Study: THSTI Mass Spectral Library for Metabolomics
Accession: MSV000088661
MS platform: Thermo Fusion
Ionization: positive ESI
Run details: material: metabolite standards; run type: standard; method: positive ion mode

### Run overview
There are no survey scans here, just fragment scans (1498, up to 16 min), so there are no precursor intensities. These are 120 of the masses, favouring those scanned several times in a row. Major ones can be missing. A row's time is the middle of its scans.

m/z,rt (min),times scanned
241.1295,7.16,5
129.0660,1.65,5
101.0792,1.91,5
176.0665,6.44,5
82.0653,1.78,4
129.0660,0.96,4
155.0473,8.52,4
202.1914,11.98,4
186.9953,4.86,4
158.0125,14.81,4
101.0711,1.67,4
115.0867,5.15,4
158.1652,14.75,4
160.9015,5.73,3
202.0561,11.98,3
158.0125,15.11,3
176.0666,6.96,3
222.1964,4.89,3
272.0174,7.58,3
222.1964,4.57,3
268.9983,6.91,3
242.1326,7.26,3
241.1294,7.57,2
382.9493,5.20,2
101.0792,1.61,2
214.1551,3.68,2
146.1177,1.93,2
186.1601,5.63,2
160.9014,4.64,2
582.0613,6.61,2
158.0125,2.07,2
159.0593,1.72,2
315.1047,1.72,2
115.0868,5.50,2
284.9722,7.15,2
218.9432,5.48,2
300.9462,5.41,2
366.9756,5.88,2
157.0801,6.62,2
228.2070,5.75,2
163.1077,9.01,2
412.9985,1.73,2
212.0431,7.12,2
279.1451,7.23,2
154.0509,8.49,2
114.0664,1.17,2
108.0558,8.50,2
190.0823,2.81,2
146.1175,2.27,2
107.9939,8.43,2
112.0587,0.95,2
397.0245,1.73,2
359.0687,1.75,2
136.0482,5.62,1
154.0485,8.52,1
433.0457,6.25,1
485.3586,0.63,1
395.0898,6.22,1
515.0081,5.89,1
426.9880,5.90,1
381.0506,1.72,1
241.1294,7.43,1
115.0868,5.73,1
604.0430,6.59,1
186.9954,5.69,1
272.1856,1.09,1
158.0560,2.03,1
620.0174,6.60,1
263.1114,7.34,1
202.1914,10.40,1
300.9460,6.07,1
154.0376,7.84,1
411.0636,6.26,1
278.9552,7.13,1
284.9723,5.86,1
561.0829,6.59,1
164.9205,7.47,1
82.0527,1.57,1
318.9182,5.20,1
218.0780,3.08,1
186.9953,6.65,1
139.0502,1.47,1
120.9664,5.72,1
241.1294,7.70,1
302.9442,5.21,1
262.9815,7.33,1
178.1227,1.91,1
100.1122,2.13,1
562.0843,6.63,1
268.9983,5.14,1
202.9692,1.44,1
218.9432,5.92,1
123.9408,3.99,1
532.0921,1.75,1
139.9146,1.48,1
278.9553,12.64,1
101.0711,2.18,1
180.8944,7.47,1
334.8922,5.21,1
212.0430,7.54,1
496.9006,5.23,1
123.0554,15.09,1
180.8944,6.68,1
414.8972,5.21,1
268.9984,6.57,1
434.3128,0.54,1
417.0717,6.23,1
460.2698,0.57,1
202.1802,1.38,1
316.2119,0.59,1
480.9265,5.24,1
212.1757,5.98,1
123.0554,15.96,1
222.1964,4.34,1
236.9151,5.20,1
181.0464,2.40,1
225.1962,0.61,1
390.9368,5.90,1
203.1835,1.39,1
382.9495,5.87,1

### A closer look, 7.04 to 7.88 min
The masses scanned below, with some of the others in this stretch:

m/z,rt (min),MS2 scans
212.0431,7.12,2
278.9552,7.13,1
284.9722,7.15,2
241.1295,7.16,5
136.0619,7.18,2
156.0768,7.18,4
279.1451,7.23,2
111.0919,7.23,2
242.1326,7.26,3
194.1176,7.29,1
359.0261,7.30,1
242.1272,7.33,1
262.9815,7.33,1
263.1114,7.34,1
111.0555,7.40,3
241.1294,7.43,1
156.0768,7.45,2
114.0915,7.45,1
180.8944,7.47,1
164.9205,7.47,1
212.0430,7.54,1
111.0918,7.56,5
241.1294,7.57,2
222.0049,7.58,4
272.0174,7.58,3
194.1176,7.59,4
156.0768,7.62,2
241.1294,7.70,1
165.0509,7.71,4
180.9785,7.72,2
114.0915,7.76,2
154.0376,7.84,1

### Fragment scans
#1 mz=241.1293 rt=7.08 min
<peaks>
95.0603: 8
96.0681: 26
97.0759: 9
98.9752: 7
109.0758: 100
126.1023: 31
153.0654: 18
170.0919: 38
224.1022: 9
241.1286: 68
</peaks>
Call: Neutral formula C10H16N4O3 ([M+H]+); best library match Anserine, SMILES Cn1cncc1CC(N=C(O)CCN)C(=O)O.
Assigned peaks: 95.0603 C5H7N2+ (piece *Cc1cncn1C); 97.0759 C5H9N2+ (piece *Cc1cncn1C); 109.0758 C6H9N2+; 126.1023 C6H12N3+; 153.0654 C7H9N2O2+ (piece *C(Cc1cncn1C)C(=O)O); 170.0919 C7H12N3O2+; 224.1022 C10H14N3O3+; 241.1286 C10H17N4O3+ (precursor)

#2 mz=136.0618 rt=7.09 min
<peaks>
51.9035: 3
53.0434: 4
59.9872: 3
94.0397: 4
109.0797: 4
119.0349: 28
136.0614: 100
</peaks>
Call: Composition C5H6N5+; not identified further. (p = 1.00).
Assigned peaks: 94.0397 C4H4N3+; 119.0349 C5H3N4+; 136.0614 C5H6N5+ (precursor)

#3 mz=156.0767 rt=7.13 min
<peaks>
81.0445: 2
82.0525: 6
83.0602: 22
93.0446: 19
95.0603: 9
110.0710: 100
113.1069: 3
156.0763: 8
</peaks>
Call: Putatively histidine (C6H9N3O2, [M+H]+): NC(Cc1cnc[nH]1)C(=O)O. Compound class: Organic acids and derivatives > Carboxylic acids and derivatives.
Assigned peaks: 83.0602 C4H7N2+ (piece *Cc1cnc[nH]1); 93.0446 C5H5N2+; 95.0603 C5H7N2+; 110.0710 C5H8N3+ histidine immonium; 156.0763 C6H10N3O2+ (precursor)

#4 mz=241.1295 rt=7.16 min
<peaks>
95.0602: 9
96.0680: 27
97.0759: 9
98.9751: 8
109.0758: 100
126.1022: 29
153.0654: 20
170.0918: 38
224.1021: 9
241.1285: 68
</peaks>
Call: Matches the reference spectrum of Anserine. Formula C10H16N4O3, ion [M+H]+, structure Cn1cncc1CC(N=C(O)CCN)C(=O)O. Isomers are not excluded.
Assigned peaks: 95.0602 C5H7N2+ (piece *Cc1cncn1C); 97.0759 C5H9N2+ (piece *Cc1cncn1C); 109.0758 C6H9N2+; 126.1022 C6H12N3+; 153.0654 C7H9N2O2+ (piece *C(Cc1cncn1C)C(=O)O); 170.0918 C7H12N3O2+; 224.1021 C10H14N3O3+; 241.1285 C10H17N4O3+ (precursor)

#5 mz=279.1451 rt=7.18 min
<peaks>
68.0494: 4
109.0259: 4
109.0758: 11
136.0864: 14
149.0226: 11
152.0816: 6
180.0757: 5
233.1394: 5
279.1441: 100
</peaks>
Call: Ion formula probably C13H19N4O3+. (p = 0.51).
Assigned peaks: 68.0494 C4H6N+; 109.0259 C4H3N3O+•; 109.0758 C6H9N2+; 136.0864 C7H10N3+; 149.0226 C8H5O3+; 152.0816 C7H10N3O+; 180.0757 C8H10N3O2+; 233.1394 C12H17N4O+; 279.1441 C13H19N4O3+ (precursor)

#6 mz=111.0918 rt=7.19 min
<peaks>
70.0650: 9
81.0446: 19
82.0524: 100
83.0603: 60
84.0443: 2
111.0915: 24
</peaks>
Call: Composition C6H11N2+; not identified further. (p = 1.00).
Assigned peaks: 70.0650 C4H8N+; 81.0446 C4H5N2+; 83.0603 C4H7N2+; 111.0915 C6H11N2+ (precursor)

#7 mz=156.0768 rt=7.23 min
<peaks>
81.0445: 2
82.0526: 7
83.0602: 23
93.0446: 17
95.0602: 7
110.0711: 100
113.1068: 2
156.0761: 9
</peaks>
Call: [M+H]+, C6H9N3O2, NC(Cc1cnc[nH]1)C(=O)O, histidine [level 2].
Assigned peaks: 83.0602 C4H7N2+ (piece *Cc1cnc[nH]1); 93.0446 C5H5N2+; 95.0602 C5H7N2+; 110.0711 C5H8N3+ histidine immonium; 156.0761 C6H10N3O2+ (precursor)

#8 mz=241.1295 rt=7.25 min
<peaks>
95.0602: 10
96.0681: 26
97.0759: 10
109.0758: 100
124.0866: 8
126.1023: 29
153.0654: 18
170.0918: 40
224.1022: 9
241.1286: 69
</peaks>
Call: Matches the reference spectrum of Anserine. Formula C10H16N4O3, ion [M+H]+, structure Cn1cncc1CC(N=C(O)CCN)C(=O)O. (Organic acids and derivatives > Peptidomimetics).
Assigned peaks: 95.0602 C5H7N2+ (piece *Cc1cncn1C); 97.0759 C5H9N2+ (piece *Cc1cncn1C); 109.0758 C6H9N2+; 124.0866 C6H10N3+; 126.1023 C6H12N3+; 153.0654 C7H9N2O2+ (piece *C(Cc1cncn1C)C(=O)O); 170.0918 C7H12N3O2+; 224.1022 C10H14N3O3+; 241.1286 C10H17N4O3+ (precursor)

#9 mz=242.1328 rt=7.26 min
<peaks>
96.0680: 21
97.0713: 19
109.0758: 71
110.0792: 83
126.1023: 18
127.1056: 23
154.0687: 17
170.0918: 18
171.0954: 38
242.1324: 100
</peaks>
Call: Composition C10H17N4O3+; not identified further. What was isolated is the M+1 isotope of that ion.

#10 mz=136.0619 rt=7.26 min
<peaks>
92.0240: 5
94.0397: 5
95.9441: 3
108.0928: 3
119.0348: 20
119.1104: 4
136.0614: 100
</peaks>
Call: Composition C5H6N5+; not identified further. (p = 1.00).
Assigned peaks: 92.0240 C4H2N3+; 94.0397 C4H4N3+; 119.0348 C5H3N4+; 136.0614 C5H6N5+ (precursor)

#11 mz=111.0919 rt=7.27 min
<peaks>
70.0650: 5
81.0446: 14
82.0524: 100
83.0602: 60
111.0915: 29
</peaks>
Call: Composition C6H11N2+; not identified further. (p = 1.00).
Assigned peaks: 70.0650 C4H8N+; 81.0446 C4H5N2+; 83.0602 C4H7N2+; 111.0915 C6H11N2+ (precursor)

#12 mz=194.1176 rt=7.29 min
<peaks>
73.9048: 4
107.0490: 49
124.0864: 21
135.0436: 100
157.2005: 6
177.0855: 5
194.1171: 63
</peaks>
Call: Composition C11H16NO2+; not identified further. (p = 0.99).
Assigned peaks: 107.0490 C7H7O+; 135.0436 C8H7O2+; 194.1171 C11H16NO2+ (precursor)

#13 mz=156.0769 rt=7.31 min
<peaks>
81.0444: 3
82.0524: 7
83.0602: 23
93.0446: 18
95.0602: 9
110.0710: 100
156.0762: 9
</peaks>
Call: C6H9N3O2, seen as [M+H]+. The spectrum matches histidine, NC(Cc1cnc[nH]1)C(=O)O (MSI level 2). Regioisomers cannot be ruled out by MS2. Belongs to Organic acids and derivatives > Carboxylic acids and derivatives.
Assigned peaks: 83.0602 C4H7N2+ (piece *Cc1cnc[nH]1); 93.0446 C5H5N2+; 95.0602 C5H7N2+; 110.0710 C5H8N3+ histidine immonium; 156.0762 C6H10N3O2+ (precursor)

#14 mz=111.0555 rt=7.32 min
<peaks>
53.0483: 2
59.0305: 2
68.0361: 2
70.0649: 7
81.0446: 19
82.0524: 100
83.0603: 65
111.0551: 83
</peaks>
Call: C5H7N2O+; most likely C5H6N2O as [M+H]+. No structure assigned. (p = 0.99).
Assigned peaks: 81.0446 C4H5N2+; 83.0603 C4H7N2+; 111.0551 C5H7N2O+ (precursor)
Ranked candidates for C5H6N2O [M+H]+: Imidazole-4-acetaldehyde, O=CCc1c[nH]cn1 (0.49); other (0.51)

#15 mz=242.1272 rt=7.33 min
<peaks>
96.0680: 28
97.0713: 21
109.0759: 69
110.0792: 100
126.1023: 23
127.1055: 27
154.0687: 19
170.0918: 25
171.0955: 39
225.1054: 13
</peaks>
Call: Mass differences fit C6H10O4 to 96.0680. By mass alone: 126.1023 C6H12N3+, 109.0759 C6H9N2+. No formula scored well. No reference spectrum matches.

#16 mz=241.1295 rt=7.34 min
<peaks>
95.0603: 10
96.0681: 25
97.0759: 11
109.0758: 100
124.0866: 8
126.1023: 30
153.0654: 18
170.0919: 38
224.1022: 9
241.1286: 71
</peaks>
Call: [M+H]+, C10H16N4O3, n1cc(CC(N=C(O)CCN)C(=O)O)n(C)c1, Anserine [level 2].
Assigned peaks: 95.0603 C5H7N2+ (piece *Cc1cncn1C); 97.0759 C5H9N2+ (piece *Cc1cncn1C); 109.0758 C6H9N2+; 124.0866 C6H10N3+; 126.1023 C6H12N3+; 153.0654 C7H9N2O2+ (piece *C(Cc1cncn1C)C(=O)O); 170.0919 C7H12N3O2+; 224.1022 C10H14N3O3+; 241.1286 C10H17N4O3+ (precursor)

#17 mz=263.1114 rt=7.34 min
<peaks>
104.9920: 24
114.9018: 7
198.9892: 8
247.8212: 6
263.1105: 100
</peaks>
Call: Composition C10H16N4NaO3+; not identified further. Another ion of the same compound would help confirm this.

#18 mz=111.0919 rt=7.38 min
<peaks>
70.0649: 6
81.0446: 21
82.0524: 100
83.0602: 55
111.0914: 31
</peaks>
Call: Composition C6H11N2+; not identified further. (p = 1.00).
Assigned peaks: 70.0649 C4H8N+; 81.0446 C4H5N2+; 83.0602 C4H7N2+; 111.0914 C6H11N2+ (precursor)

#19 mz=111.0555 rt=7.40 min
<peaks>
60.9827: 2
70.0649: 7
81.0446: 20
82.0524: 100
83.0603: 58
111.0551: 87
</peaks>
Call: C5H7N2O+; most likely C5H6N2O as [M+H]+. No structure assigned. (p = 0.99). Likely class: Azoles.
Assigned peaks: 81.0446 C4H5N2+; 83.0603 C4H7N2+; 111.0551 C5H7N2O+ (precursor)
Ranked candidates for C5H6N2O [M+H]+: Imidazole-4-acetaldehyde, O=CCc1c[nH]cn1 (0.49); other (0.51)

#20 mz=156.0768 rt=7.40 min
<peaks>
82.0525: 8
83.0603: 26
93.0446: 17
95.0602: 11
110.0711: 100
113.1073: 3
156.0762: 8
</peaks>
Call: C6H9N3O2, seen as [M+H]+. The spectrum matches histidine, NC(Cc1cnc[nH]1)C(=O)O (MSI level 2). Isomers are not excluded. Belongs to Organic acids and derivatives > Carboxylic acids and derivatives.
Assigned peaks: 83.0603 C4H7N2+ (piece *Cc1cnc[nH]1); 93.0446 C5H5N2+; 95.0602 C5H7N2+; 110.0711 C5H8N3+ histidine immonium; 156.0762 C6H10N3O2+ (precursor)

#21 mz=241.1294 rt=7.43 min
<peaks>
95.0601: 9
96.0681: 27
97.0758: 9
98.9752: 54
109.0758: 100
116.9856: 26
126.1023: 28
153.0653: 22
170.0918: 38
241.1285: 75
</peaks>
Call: Best structure, with high confidence: Anserine, Cn1cncc1CC(NC(=O)CCN)C(=O)O (C10H16N4O3, [M+H]+). (p = 0.92). Likely class: Peptidomimetics.
Assigned peaks: 95.0601 C5H7N2+ (piece *Cc1cncn1C); 97.0758 C5H9N2+ (piece *Cc1cncn1C); 109.0758 C6H9N2+; 126.1023 C6H12N3+; 153.0653 C7H9N2O2+ (piece *C(Cc1cncn1C)C(=O)O); 170.0918 C7H12N3O2+ (piece *NC(Cc1cncn1C)C(=O)O); 241.1285 C10H17N4O3+ (precursor)
Ranked candidates for C10H16N4O3 [M+H]+: Anserine, Cn1cncc1CC(NC(=O)CCN)C(=O)O (0.92); other (0.08)

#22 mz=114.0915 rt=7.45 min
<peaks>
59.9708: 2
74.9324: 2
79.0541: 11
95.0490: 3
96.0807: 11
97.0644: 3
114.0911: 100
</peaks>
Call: Composition C6H12NO+; not identified further. (p = 1.00).
Assigned peaks: 79.0541 C6H7+; 96.0807 C6H10N+; 97.0644 C6H9O+; 114.0911 C6H12NO+ (precursor)

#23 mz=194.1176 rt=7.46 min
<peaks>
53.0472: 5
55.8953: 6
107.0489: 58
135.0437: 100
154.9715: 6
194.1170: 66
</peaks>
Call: Composition C11H16NO2+; not identified further. (p = 0.99).
Assigned peaks: 107.0489 C7H7O+; 135.0437 C8H7O2+; 194.1170 C11H16NO2+ (precursor)

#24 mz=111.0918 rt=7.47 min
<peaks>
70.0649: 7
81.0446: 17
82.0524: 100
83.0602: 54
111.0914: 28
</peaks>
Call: Composition C6H11N2+; not identified further. (p = 1.00).
Assigned peaks: 70.0649 C4H8N+; 81.0446 C4H5N2+; 83.0602 C4H7N2+; 111.0914 C6H11N2+ (precursor)

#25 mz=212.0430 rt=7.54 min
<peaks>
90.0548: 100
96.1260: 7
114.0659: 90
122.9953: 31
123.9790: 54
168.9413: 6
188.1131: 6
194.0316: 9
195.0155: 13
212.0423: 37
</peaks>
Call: Level 2: Phosphocreatine | C4H10N3O5P | [M+H]+ | C(=O)(O)CN(C)C(=N)NP(=O)(O)O. Compound class: Carboxylic acids and derivatives.
Assigned peaks: 90.0548 C3H8NO2+; 114.0659 C4H8N3O+; 123.9790 CH3NO4P+; 194.0316 C4H9N3O4P+; 195.0155 C4H8N2O5P+; 212.0423 C4H11N3O5P+ (precursor)

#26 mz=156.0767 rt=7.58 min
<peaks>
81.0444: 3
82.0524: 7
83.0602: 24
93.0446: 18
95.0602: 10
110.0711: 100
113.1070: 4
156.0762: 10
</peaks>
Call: Level 2: histidine | C6H9N3O2 | [M+H]+ | NC(Cc1cnc[nH]1)C(=O)O Regioisomers cannot be ruled out by MS2. Class: Organic acids and derivatives / Carboxylic acids and derivatives.
Assigned peaks: 83.0602 C4H7N2+ (piece *Cc1cnc[nH]1); 93.0446 C5H5N2+; 95.0602 C5H7N2+; 110.0711 C5H8N3+ histidine immonium; 156.0762 C6H10N3O2+ (precursor)

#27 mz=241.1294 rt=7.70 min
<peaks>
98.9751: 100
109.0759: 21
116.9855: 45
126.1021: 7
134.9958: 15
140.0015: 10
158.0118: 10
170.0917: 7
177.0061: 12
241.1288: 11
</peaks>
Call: Ion formula probably C10H17N4O3+. This spectrum alone may not be enough to confirm it. Much of the strong signal is not assigned to this ion.

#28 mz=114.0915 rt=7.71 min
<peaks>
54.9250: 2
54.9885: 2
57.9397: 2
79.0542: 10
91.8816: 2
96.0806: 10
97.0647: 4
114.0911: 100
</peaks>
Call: C6H12NO+; most likely C6H11NO as [M+H]+. No structure assigned. (p = 0.85).
Assigned peaks: 79.0542 C6H7+; 96.0806 C6H10N+; 97.0647 C6H9O+; 114.0911 C6H12NO+ (precursor)
Ranked candidates for C6H11NO [M+H]+: Caprolactam, OC1=NCCCCC1 (0.44); Cyclohexanone oxime, ON=C1CCCCC1 (0.05); 4-iminocyclohexan-1-ol, N=C1CCC(O)CC1 (0.04); other (0.47)

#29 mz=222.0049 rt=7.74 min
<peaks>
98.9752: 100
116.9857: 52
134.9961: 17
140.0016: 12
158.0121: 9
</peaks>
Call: Likely calcium adduct ion: CaC6H9NO4Na+. (p = 0.94)

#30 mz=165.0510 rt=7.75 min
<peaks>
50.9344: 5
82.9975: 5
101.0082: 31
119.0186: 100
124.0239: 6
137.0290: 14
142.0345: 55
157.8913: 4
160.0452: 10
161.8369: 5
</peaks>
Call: Likely magnesium adduct ion: MgC6H9N2O2+. (p = 0.76)

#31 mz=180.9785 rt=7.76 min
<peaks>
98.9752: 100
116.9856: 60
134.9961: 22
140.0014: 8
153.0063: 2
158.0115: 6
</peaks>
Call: Reads as inorganic or metal-containing ion. (p = 0.80)

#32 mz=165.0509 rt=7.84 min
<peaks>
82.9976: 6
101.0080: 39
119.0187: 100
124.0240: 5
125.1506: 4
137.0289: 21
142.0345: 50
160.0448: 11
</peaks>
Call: Likely magnesium adduct ion: MgC6H9N2O2+. (p = 0.76)

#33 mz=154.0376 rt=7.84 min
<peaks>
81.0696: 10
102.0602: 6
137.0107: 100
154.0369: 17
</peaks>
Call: Ion formula probably C7H5N3Na+. (p = 0.76)

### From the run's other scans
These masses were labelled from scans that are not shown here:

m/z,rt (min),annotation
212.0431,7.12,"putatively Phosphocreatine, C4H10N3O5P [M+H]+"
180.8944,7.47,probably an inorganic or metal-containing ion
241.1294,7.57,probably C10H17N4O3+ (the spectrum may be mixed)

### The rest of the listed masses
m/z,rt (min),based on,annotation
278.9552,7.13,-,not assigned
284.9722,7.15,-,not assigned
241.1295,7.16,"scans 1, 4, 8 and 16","putatively Anserine, C10H16N4O3 [M+H]+"
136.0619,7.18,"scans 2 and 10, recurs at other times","C5H6N5+ (perhaps background, or a peak's tail)"
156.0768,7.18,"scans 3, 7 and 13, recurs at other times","putatively histidine, C6H9N3O2 [M+H]+ (perhaps background, or a peak's tail)"
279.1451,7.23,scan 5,tentatively C13H19N4O3+
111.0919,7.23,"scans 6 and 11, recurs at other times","C6H11N2+ (perhaps background, or a peak's tail)"
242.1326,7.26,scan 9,perhaps an isotope peak of C10H17N4O3+
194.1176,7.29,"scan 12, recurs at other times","C11H16NO2+ (perhaps background, or a peak's tail)"
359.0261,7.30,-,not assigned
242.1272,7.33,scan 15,not assigned
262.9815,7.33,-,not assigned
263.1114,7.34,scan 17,probably C10H16N4NaO3+
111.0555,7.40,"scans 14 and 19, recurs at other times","probably C5H6N2O [M+H]+ (perhaps background, or a peak's tail)"
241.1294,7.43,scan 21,"Anserine, C10H16N4O3 [M+H]+"
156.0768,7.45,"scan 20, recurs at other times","putatively histidine, C6H9N3O2 [M+H]+ (perhaps background, or a peak's tail)"
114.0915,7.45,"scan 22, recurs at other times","C6H12NO+ (perhaps background, or a peak's tail)"
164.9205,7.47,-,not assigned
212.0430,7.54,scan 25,"putatively Phosphocreatine, C4H10N3O5P [M+H]+"
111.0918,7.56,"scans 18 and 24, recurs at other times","C6H11N2+ (perhaps background, or a peak's tail)"
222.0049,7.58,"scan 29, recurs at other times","probably a calcium adduct ion (perhaps background, or a peak's tail)"
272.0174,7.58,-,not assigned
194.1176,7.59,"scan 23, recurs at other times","C11H16NO2+ (perhaps background, or a peak's tail)"
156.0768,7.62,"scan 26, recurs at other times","putatively histidine, C6H9N3O2 [M+H]+ (perhaps background, or a peak's tail)"
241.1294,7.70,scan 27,tentatively C10H17N4O3+ (the spectrum may be mixed)
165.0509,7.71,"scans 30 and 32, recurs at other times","probably a magnesium adduct ion (perhaps background, or a peak's tail)"
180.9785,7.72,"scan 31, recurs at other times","probably an inorganic or metal-containing ion (perhaps background, or a peak's tail)"
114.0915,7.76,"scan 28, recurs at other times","probably C6H11NO [M+H]+ (perhaps background, or a peak's tail)"
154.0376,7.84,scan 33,tentatively C7H5N3Na+